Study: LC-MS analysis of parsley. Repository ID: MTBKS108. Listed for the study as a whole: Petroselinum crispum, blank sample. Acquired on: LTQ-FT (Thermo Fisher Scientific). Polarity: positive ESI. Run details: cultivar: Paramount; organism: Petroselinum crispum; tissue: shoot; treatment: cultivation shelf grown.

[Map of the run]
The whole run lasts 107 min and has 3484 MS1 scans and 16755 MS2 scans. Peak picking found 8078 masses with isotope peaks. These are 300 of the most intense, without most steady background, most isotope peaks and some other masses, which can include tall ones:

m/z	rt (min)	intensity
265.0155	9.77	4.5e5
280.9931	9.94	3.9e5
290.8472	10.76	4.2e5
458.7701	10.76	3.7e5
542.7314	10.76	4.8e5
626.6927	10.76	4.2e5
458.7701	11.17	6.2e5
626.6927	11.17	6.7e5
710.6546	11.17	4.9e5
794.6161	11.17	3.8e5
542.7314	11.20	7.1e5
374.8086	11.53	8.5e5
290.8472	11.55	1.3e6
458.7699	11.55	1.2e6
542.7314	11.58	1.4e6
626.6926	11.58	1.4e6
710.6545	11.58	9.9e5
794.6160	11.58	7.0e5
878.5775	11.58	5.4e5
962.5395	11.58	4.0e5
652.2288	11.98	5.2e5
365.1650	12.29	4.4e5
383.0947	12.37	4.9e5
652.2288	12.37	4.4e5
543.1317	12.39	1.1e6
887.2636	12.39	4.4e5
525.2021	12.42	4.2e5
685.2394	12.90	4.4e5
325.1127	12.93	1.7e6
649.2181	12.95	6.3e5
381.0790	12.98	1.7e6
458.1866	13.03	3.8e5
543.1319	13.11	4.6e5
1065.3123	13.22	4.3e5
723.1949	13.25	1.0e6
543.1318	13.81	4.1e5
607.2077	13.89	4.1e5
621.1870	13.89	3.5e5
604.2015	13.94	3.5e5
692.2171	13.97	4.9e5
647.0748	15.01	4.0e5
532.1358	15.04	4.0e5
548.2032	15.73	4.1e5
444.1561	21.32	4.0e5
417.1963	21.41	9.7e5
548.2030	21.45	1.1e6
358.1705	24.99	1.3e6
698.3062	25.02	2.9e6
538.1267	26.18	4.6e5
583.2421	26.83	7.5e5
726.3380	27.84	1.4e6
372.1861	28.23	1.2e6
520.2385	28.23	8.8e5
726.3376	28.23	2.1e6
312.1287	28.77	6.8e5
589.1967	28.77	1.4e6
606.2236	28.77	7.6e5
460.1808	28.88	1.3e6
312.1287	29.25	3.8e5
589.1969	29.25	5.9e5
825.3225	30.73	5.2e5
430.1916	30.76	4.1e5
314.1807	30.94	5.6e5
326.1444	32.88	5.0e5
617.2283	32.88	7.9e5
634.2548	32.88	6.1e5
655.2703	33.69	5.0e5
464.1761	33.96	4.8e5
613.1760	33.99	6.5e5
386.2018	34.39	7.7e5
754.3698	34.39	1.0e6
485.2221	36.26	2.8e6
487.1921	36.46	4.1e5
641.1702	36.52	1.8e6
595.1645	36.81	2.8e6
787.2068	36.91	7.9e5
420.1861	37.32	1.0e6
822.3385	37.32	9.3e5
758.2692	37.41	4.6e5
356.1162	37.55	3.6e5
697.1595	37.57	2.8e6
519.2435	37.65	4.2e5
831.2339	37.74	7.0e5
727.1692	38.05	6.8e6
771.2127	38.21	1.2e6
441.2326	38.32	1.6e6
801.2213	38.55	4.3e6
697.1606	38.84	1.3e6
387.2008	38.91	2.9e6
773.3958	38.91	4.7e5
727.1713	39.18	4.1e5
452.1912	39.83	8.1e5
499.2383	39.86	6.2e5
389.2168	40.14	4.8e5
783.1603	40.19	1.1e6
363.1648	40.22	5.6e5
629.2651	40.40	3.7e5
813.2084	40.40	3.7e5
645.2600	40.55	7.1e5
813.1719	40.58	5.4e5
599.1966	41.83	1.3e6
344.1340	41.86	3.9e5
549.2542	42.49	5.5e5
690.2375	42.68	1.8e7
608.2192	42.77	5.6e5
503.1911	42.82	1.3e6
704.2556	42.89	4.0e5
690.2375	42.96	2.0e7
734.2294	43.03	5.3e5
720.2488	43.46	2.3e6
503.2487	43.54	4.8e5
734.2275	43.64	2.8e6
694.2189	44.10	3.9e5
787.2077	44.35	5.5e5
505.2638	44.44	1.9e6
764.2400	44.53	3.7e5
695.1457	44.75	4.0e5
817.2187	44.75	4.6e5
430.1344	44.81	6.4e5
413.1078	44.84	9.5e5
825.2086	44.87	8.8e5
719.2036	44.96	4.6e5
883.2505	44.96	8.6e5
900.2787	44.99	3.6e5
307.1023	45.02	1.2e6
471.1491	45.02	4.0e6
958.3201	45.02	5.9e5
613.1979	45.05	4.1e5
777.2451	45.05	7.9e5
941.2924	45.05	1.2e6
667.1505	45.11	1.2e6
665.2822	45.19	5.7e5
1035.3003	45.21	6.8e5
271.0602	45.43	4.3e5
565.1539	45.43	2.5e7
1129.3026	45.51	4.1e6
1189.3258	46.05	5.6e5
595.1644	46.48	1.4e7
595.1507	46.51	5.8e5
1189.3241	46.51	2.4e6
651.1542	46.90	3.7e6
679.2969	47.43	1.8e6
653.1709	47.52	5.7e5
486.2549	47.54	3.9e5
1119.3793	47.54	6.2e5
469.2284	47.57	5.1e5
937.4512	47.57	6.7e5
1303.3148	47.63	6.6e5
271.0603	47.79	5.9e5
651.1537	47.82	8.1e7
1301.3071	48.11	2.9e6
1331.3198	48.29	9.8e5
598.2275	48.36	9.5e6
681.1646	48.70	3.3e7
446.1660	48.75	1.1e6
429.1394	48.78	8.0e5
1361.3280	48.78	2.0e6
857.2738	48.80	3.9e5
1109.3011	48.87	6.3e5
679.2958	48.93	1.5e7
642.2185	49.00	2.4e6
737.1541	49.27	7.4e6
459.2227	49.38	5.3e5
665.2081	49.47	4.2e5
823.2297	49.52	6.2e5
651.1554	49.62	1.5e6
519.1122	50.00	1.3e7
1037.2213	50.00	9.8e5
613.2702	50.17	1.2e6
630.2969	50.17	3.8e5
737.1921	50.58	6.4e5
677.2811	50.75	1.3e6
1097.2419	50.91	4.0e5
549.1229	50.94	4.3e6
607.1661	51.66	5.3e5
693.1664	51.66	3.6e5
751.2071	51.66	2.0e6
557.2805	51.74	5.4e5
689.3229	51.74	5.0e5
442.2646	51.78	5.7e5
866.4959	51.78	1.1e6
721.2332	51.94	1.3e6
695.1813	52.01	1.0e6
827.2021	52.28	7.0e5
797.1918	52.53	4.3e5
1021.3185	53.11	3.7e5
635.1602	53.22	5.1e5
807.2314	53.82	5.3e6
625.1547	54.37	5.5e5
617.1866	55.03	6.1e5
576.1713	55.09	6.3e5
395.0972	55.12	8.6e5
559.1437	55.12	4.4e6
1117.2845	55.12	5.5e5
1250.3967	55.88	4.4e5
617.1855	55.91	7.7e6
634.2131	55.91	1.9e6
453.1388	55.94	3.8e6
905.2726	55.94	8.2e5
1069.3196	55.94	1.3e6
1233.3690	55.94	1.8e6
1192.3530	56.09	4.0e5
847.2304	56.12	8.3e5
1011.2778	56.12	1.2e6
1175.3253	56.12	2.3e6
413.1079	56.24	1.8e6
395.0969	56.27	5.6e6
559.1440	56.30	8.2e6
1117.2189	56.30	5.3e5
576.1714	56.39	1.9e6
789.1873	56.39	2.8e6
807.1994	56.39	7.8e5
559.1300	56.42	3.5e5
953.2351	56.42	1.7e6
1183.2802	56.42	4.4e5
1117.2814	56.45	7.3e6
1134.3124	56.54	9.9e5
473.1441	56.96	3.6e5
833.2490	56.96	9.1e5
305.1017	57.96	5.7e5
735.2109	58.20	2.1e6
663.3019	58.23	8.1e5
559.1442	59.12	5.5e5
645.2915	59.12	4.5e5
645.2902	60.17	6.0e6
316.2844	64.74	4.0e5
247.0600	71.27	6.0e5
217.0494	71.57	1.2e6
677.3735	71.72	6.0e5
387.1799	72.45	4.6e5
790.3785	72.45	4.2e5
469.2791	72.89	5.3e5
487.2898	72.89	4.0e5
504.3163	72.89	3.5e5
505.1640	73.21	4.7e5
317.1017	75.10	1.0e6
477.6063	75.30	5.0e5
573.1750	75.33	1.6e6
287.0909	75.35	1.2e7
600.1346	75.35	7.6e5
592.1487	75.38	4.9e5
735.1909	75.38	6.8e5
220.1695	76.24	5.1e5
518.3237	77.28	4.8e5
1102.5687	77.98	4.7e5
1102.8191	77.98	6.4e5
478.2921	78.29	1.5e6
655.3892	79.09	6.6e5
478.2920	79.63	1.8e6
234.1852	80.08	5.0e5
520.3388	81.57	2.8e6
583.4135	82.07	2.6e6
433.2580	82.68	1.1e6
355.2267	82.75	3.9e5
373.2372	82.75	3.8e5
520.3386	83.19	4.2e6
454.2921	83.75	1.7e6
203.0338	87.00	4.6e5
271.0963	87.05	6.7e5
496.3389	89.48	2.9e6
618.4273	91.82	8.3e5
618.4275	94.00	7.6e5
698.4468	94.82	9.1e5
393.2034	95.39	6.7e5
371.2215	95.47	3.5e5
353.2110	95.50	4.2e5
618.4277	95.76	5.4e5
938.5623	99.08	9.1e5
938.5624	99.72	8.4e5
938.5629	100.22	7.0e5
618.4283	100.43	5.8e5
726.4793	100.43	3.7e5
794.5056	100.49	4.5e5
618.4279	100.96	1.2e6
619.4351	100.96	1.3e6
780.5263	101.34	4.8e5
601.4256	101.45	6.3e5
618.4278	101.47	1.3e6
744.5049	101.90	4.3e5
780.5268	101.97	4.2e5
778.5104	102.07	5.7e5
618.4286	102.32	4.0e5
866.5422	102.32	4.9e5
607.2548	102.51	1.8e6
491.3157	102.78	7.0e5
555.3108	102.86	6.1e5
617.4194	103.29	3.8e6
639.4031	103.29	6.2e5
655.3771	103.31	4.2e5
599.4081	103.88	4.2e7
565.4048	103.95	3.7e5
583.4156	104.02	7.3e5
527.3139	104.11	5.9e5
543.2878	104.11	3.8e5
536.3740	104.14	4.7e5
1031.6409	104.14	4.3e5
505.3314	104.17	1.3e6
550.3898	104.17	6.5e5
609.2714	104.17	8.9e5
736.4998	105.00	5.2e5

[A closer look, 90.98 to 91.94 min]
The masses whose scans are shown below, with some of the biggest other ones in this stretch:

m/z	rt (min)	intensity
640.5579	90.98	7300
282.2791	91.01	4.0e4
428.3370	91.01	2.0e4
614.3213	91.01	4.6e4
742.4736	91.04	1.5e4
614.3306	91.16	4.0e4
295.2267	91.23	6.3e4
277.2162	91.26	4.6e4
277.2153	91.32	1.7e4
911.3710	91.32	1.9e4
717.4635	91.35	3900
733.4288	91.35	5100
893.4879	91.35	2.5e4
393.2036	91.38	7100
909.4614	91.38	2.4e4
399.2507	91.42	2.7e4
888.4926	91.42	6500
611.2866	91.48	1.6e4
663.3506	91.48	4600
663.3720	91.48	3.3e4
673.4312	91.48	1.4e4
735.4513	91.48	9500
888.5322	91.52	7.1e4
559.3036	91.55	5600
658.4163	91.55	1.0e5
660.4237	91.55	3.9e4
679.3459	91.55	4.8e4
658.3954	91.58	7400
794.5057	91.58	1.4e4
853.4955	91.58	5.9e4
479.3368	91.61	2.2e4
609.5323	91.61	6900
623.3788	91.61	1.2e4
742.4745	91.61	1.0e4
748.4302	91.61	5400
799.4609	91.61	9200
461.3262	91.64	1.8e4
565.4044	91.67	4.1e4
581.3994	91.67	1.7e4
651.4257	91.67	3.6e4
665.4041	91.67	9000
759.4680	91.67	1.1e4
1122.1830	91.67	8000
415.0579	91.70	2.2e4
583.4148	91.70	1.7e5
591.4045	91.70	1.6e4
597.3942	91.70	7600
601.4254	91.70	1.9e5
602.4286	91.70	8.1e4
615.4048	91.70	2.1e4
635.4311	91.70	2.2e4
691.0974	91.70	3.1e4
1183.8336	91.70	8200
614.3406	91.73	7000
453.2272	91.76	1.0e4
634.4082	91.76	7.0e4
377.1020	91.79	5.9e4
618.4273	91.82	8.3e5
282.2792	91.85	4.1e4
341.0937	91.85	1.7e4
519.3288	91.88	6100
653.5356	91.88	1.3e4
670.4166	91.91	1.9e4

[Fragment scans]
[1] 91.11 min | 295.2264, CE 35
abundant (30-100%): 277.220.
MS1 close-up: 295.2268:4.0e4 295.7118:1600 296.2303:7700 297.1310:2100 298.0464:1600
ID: Best ion formula, uncertain: C18H31O3+.

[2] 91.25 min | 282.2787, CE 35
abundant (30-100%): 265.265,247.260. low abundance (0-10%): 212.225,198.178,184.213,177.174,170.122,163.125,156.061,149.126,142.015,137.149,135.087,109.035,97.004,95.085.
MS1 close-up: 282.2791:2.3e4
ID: Best ion formula, uncertain: C18H36NO+. This spectrum alone may not be enough to confirm it. Some main peaks are unassigned, so the spectrum may be mixed.

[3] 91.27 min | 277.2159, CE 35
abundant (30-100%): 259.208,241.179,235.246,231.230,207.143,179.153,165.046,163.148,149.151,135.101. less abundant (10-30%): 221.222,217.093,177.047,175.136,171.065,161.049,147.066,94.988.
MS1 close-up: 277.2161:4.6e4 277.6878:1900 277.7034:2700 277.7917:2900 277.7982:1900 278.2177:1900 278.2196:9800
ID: Best ion formula, uncertain: C18H29O2+. Some main peaks are unassigned, so the spectrum may be mixed.

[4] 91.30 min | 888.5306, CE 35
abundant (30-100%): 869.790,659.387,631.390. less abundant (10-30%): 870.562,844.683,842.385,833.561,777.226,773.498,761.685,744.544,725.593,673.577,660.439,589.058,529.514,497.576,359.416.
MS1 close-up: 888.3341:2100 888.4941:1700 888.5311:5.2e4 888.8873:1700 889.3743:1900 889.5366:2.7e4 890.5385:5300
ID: Best ion formula, uncertain: C45H78NO16+.

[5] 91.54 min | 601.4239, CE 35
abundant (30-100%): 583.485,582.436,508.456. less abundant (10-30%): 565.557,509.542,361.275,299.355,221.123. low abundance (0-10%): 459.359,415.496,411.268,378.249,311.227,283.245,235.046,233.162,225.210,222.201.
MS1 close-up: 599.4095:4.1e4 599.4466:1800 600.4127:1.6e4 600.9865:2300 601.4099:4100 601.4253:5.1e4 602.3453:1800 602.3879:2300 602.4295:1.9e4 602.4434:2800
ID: Best ion formula, uncertain: C40H57O4+. Some main peaks are unassigned, so the spectrum may be mixed.

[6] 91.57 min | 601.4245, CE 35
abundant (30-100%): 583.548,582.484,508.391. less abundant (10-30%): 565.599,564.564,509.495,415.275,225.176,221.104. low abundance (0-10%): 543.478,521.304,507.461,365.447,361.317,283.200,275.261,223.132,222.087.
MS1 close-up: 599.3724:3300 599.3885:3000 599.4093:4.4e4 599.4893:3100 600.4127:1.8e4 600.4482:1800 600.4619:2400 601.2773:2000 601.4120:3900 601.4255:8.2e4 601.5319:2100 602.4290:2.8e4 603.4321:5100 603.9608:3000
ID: Best ion formula, uncertain: C40H57O4+. This scan alone may not settle the call. Some main peaks are unassigned, so the spectrum may be mixed.

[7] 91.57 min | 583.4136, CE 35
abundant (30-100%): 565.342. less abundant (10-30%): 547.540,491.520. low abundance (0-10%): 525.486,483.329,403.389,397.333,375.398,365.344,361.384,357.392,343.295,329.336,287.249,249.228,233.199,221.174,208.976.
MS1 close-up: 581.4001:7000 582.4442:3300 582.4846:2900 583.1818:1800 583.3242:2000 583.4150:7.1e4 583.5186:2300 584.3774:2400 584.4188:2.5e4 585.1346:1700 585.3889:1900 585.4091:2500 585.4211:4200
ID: Best ion formula, uncertain: C40H55O3+. Another ion of the same compound would help confirm this. Some main peaks are unassigned, so the spectrum may be mixed.

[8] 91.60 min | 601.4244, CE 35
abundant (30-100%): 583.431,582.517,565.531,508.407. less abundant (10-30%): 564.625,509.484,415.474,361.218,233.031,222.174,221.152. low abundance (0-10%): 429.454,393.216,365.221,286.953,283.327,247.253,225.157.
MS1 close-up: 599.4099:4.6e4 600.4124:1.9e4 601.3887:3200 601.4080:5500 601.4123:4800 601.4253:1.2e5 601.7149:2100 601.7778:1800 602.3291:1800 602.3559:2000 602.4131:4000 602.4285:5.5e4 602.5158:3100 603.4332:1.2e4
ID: Best ion formula, uncertain: C40H57O4+. Some main peaks are unassigned, so the spectrum may be mixed.

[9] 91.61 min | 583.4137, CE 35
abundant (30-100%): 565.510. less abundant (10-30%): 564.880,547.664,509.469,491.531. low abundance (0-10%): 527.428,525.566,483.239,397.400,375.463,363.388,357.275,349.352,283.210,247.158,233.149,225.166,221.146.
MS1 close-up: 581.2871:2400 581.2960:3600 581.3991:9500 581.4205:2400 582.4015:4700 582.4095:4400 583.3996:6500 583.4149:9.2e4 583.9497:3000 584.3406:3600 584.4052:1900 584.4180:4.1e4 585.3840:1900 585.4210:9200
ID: Best ion formula, uncertain: C40H55O3+. Another ion of the same compound would help confirm this. Some main peaks are unassigned, so the spectrum may be mixed.

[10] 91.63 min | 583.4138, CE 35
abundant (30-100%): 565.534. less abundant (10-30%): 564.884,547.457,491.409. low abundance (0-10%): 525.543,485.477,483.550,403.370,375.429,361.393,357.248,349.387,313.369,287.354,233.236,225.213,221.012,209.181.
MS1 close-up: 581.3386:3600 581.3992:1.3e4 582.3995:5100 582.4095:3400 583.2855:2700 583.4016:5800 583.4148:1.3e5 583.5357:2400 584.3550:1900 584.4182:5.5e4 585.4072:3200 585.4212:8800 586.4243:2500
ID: Best ion formula, uncertain: C40H55O3+. Another ion of the same compound would help confirm this. Some main peaks are unassigned, so the spectrum may be mixed.

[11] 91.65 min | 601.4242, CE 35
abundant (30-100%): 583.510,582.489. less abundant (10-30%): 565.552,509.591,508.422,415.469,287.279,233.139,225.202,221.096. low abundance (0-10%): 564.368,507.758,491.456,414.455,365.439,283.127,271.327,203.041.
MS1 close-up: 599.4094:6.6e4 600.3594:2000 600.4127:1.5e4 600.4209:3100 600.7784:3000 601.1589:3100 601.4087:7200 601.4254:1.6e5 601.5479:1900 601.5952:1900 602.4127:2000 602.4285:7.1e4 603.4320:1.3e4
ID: Best ion formula, uncertain: C40H57O4+. This scan alone may not settle the call. Some main peaks are unassigned, so the spectrum may be mixed.

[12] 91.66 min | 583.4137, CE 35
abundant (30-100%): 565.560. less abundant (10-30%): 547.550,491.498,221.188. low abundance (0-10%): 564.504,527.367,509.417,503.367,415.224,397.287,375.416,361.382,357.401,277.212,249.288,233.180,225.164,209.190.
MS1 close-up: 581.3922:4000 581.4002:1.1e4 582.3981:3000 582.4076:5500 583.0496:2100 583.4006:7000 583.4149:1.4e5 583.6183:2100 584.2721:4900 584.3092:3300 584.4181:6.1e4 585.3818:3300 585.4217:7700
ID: Best ion formula, uncertain: C40H55O3+. Another ion of the same compound would help confirm this. Some main peaks are unassigned, so the spectrum may be mixed.

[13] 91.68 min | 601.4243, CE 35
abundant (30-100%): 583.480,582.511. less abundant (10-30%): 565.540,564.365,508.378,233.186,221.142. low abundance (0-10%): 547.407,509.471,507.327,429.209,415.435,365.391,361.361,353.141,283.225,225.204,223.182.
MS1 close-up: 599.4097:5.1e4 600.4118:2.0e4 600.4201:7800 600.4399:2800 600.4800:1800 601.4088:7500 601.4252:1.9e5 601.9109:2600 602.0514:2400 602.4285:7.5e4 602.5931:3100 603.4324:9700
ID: Best ion formula, uncertain: C40H57O4+. This scan alone may not settle the call. Some main peaks are unassigned, so the spectrum may be mixed.

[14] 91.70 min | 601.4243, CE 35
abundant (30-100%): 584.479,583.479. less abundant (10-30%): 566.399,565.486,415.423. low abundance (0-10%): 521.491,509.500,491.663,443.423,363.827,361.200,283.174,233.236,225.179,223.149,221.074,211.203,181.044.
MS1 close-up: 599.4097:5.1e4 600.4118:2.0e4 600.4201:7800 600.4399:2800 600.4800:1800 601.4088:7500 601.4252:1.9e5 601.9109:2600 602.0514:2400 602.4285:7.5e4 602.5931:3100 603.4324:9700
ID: Best ion formula, uncertain: C40H57O4+. Some main peaks are unassigned, so the spectrum may be mixed.

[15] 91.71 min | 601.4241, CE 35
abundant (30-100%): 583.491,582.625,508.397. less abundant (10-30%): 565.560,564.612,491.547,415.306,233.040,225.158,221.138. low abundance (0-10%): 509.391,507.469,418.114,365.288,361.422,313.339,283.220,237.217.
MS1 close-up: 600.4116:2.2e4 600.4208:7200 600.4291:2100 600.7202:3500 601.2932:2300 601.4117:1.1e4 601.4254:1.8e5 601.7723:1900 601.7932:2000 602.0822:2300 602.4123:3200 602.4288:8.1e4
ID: Best ion formula, uncertain: C40H57O4+. This scan alone may not settle the call. Some main peaks are unassigned, so the spectrum may be mixed.

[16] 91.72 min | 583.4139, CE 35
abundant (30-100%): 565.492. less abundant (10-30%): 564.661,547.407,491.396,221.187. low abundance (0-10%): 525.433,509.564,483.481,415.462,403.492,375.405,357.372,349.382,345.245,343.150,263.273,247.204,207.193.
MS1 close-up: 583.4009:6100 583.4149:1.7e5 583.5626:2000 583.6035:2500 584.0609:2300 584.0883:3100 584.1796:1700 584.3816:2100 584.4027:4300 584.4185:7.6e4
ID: Best ion formula, uncertain: C40H55O3+. Another ion of the same compound would help confirm this. Some main peaks are unassigned, so the spectrum may be mixed.

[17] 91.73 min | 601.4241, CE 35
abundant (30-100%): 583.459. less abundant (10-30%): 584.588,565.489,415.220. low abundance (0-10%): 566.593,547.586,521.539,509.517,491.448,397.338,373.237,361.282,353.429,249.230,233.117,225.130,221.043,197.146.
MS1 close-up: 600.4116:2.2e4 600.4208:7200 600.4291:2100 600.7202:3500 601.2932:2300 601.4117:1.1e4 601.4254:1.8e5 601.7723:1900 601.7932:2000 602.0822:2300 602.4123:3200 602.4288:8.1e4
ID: Best ion formula, uncertain: C40H57O4+. Some main peaks are unassigned, so the spectrum may be mixed.

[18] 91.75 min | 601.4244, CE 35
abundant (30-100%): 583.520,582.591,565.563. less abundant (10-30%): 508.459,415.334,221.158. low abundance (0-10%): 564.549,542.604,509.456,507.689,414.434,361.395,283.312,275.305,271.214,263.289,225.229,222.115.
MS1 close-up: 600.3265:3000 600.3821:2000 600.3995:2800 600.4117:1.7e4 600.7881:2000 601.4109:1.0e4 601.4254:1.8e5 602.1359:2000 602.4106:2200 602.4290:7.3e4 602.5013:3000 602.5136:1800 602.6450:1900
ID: Best ion formula, uncertain: C40H57O4+. Some main peaks are unassigned, so the spectrum may be mixed.

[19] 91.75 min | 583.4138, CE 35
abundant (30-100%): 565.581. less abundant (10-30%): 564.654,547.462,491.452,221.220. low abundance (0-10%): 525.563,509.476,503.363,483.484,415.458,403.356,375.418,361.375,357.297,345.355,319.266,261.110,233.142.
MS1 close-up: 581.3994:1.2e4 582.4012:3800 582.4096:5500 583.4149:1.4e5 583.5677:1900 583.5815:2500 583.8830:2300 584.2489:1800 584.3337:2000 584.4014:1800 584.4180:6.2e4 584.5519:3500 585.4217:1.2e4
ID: Best ion formula, uncertain: C40H55O3+. Another ion of the same compound would help confirm this. Some main peaks are unassigned, so the spectrum may be mixed.

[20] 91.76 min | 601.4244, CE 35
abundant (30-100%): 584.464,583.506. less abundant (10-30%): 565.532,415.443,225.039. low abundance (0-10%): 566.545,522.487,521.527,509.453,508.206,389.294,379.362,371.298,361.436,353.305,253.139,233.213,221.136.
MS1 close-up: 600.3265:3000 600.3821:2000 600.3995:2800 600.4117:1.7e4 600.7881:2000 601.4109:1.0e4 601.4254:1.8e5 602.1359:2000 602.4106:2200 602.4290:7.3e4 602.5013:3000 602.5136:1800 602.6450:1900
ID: Best ion formula, uncertain: C40H57O4+. This scan alone may not settle the call. Some main peaks are unassigned, so the spectrum may be mixed.

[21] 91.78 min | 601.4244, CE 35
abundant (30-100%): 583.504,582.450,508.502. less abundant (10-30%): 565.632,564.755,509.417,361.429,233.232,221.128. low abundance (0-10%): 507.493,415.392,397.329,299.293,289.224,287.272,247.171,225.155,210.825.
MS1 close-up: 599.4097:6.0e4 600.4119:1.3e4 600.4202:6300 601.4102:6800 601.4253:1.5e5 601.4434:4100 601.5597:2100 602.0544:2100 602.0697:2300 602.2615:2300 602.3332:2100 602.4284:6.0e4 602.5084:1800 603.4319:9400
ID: Best ion formula, uncertain: C40H57O4+. This scan alone may not settle the call. Some main peaks are unassigned, so the spectrum may be mixed.

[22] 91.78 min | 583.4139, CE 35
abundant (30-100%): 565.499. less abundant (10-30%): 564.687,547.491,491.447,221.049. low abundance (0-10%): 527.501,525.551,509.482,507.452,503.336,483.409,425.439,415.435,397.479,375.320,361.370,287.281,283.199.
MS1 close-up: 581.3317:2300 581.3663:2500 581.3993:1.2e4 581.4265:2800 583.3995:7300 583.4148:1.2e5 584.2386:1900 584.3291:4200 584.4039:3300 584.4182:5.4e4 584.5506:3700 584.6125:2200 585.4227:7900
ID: Best ion formula, uncertain: C40H55O3+. Another ion of the same compound would help confirm this. Some main peaks are unassigned, so the spectrum may be mixed.

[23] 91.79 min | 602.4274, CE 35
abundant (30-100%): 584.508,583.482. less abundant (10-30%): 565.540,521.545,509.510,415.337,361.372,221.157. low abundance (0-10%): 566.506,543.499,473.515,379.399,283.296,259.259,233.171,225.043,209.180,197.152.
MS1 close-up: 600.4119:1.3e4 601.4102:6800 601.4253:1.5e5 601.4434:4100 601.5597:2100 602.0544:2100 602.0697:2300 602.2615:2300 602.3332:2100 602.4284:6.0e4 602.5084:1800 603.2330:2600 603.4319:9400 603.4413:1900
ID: Best ion formula, uncertain: C40H57O4+. What was isolated is the M+1 isotope of that ion.

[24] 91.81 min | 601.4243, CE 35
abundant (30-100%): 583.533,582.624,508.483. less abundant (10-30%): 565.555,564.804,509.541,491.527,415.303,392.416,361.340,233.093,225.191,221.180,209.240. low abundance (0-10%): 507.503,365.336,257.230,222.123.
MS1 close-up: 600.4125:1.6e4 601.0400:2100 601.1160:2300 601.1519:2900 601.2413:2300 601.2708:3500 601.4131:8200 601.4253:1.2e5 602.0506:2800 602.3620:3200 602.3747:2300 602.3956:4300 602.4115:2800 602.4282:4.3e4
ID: Best ion formula, uncertain: C40H57O4+. This scan alone may not settle the call. Some main peaks are unassigned, so the spectrum may be mixed.

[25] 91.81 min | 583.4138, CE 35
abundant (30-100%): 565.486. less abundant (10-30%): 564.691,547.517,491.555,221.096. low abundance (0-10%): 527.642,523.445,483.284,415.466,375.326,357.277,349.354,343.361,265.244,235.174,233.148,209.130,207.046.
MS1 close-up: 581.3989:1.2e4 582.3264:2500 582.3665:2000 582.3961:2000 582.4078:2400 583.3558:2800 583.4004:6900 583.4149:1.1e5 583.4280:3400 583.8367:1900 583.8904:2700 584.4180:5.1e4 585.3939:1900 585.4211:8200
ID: Best ion formula, uncertain: C40H55O3+. Another ion of the same compound would help confirm this. Some main peaks are unassigned, so the spectrum may be mixed.

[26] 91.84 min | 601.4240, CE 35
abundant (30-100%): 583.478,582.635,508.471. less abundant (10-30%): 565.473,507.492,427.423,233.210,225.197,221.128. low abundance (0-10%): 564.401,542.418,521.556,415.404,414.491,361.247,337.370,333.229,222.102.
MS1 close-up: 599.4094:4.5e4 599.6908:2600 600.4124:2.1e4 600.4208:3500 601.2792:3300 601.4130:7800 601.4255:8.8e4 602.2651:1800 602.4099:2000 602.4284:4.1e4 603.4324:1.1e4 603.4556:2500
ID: Best ion formula, uncertain: C40H57O4+. This scan alone may not settle the call. Some main peaks are unassigned, so the spectrum may be mixed.

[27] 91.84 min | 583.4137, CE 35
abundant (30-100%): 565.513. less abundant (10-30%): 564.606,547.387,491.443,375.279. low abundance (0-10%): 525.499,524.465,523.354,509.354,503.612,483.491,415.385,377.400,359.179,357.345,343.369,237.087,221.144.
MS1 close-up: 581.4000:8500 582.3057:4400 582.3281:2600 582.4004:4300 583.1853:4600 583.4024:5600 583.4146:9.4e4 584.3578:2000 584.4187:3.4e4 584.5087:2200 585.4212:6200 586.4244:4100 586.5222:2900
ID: Best ion formula, uncertain: C40H55O3+. Another ion of the same compound would help confirm this. Some main peaks are unassigned, so the spectrum may be mixed.

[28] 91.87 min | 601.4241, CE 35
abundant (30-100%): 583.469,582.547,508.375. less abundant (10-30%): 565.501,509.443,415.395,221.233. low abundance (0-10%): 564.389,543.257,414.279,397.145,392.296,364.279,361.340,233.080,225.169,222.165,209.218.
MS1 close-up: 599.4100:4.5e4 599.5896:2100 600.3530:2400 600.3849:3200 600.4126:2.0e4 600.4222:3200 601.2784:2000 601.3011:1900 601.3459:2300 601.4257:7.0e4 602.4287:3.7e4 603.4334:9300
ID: Best ion formula, uncertain: C40H57O4+. This scan alone may not settle the call. Some main peaks are unassigned, so the spectrum may be mixed.

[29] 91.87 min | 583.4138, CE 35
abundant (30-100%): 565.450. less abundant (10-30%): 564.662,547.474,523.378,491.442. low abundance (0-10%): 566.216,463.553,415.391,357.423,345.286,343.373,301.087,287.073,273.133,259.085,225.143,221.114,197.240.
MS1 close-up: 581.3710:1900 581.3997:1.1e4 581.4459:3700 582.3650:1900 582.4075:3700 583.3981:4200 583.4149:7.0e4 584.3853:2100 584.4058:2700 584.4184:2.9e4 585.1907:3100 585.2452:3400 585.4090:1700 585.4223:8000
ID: Best ion formula, uncertain: C40H55O3+. Another ion of the same compound would help confirm this. Some main peaks are unassigned, so the spectrum may be mixed.

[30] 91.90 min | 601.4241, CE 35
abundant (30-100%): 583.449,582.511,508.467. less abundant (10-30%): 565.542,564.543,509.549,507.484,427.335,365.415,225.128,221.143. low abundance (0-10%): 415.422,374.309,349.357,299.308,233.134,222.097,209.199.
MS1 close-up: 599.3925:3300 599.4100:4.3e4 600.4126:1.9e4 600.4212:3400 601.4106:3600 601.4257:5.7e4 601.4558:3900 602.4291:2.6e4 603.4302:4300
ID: Best ion formula, uncertain: C40H57O4+. Some main peaks are unassigned, so the spectrum may be mixed.

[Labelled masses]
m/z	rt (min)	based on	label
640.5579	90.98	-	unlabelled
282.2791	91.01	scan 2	tentatively C18H36NO+ (the spectrum may be mixed)
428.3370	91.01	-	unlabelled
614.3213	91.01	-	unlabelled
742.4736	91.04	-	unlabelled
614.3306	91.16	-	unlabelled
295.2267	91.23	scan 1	tentatively C18H31O3+
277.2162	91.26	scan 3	tentatively C18H29O2+ (the spectrum may be mixed)
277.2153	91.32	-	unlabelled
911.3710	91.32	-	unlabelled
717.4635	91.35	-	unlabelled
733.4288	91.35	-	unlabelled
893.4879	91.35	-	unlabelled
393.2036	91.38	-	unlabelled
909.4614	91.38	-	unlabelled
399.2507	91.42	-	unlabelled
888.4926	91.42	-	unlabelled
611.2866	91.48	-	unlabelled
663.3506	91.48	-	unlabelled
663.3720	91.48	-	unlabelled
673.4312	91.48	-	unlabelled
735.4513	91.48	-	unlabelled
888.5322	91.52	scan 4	tentatively C45H78NO16+
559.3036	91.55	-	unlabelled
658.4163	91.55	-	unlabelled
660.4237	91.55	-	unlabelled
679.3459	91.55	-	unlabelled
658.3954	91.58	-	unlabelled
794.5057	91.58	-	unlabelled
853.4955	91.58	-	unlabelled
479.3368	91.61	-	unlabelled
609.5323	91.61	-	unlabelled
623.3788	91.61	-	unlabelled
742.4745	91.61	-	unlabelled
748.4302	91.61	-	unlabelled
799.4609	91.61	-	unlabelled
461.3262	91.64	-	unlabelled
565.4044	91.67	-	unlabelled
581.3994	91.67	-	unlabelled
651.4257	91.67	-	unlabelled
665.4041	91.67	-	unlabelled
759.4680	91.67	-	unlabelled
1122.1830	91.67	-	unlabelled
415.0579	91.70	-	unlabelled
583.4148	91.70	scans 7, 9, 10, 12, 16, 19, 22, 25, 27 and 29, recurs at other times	tentatively C40H55O3+ (the spectrum may be mixed) (perhaps background, or a peak's tail)
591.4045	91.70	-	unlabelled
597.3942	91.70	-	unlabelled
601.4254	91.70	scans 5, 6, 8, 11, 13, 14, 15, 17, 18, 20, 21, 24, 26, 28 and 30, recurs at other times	tentatively C40H57O4+ (the spectrum may be mixed) (perhaps background, or a peak's tail)
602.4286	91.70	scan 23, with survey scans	probably an isotope peak of 601.4254
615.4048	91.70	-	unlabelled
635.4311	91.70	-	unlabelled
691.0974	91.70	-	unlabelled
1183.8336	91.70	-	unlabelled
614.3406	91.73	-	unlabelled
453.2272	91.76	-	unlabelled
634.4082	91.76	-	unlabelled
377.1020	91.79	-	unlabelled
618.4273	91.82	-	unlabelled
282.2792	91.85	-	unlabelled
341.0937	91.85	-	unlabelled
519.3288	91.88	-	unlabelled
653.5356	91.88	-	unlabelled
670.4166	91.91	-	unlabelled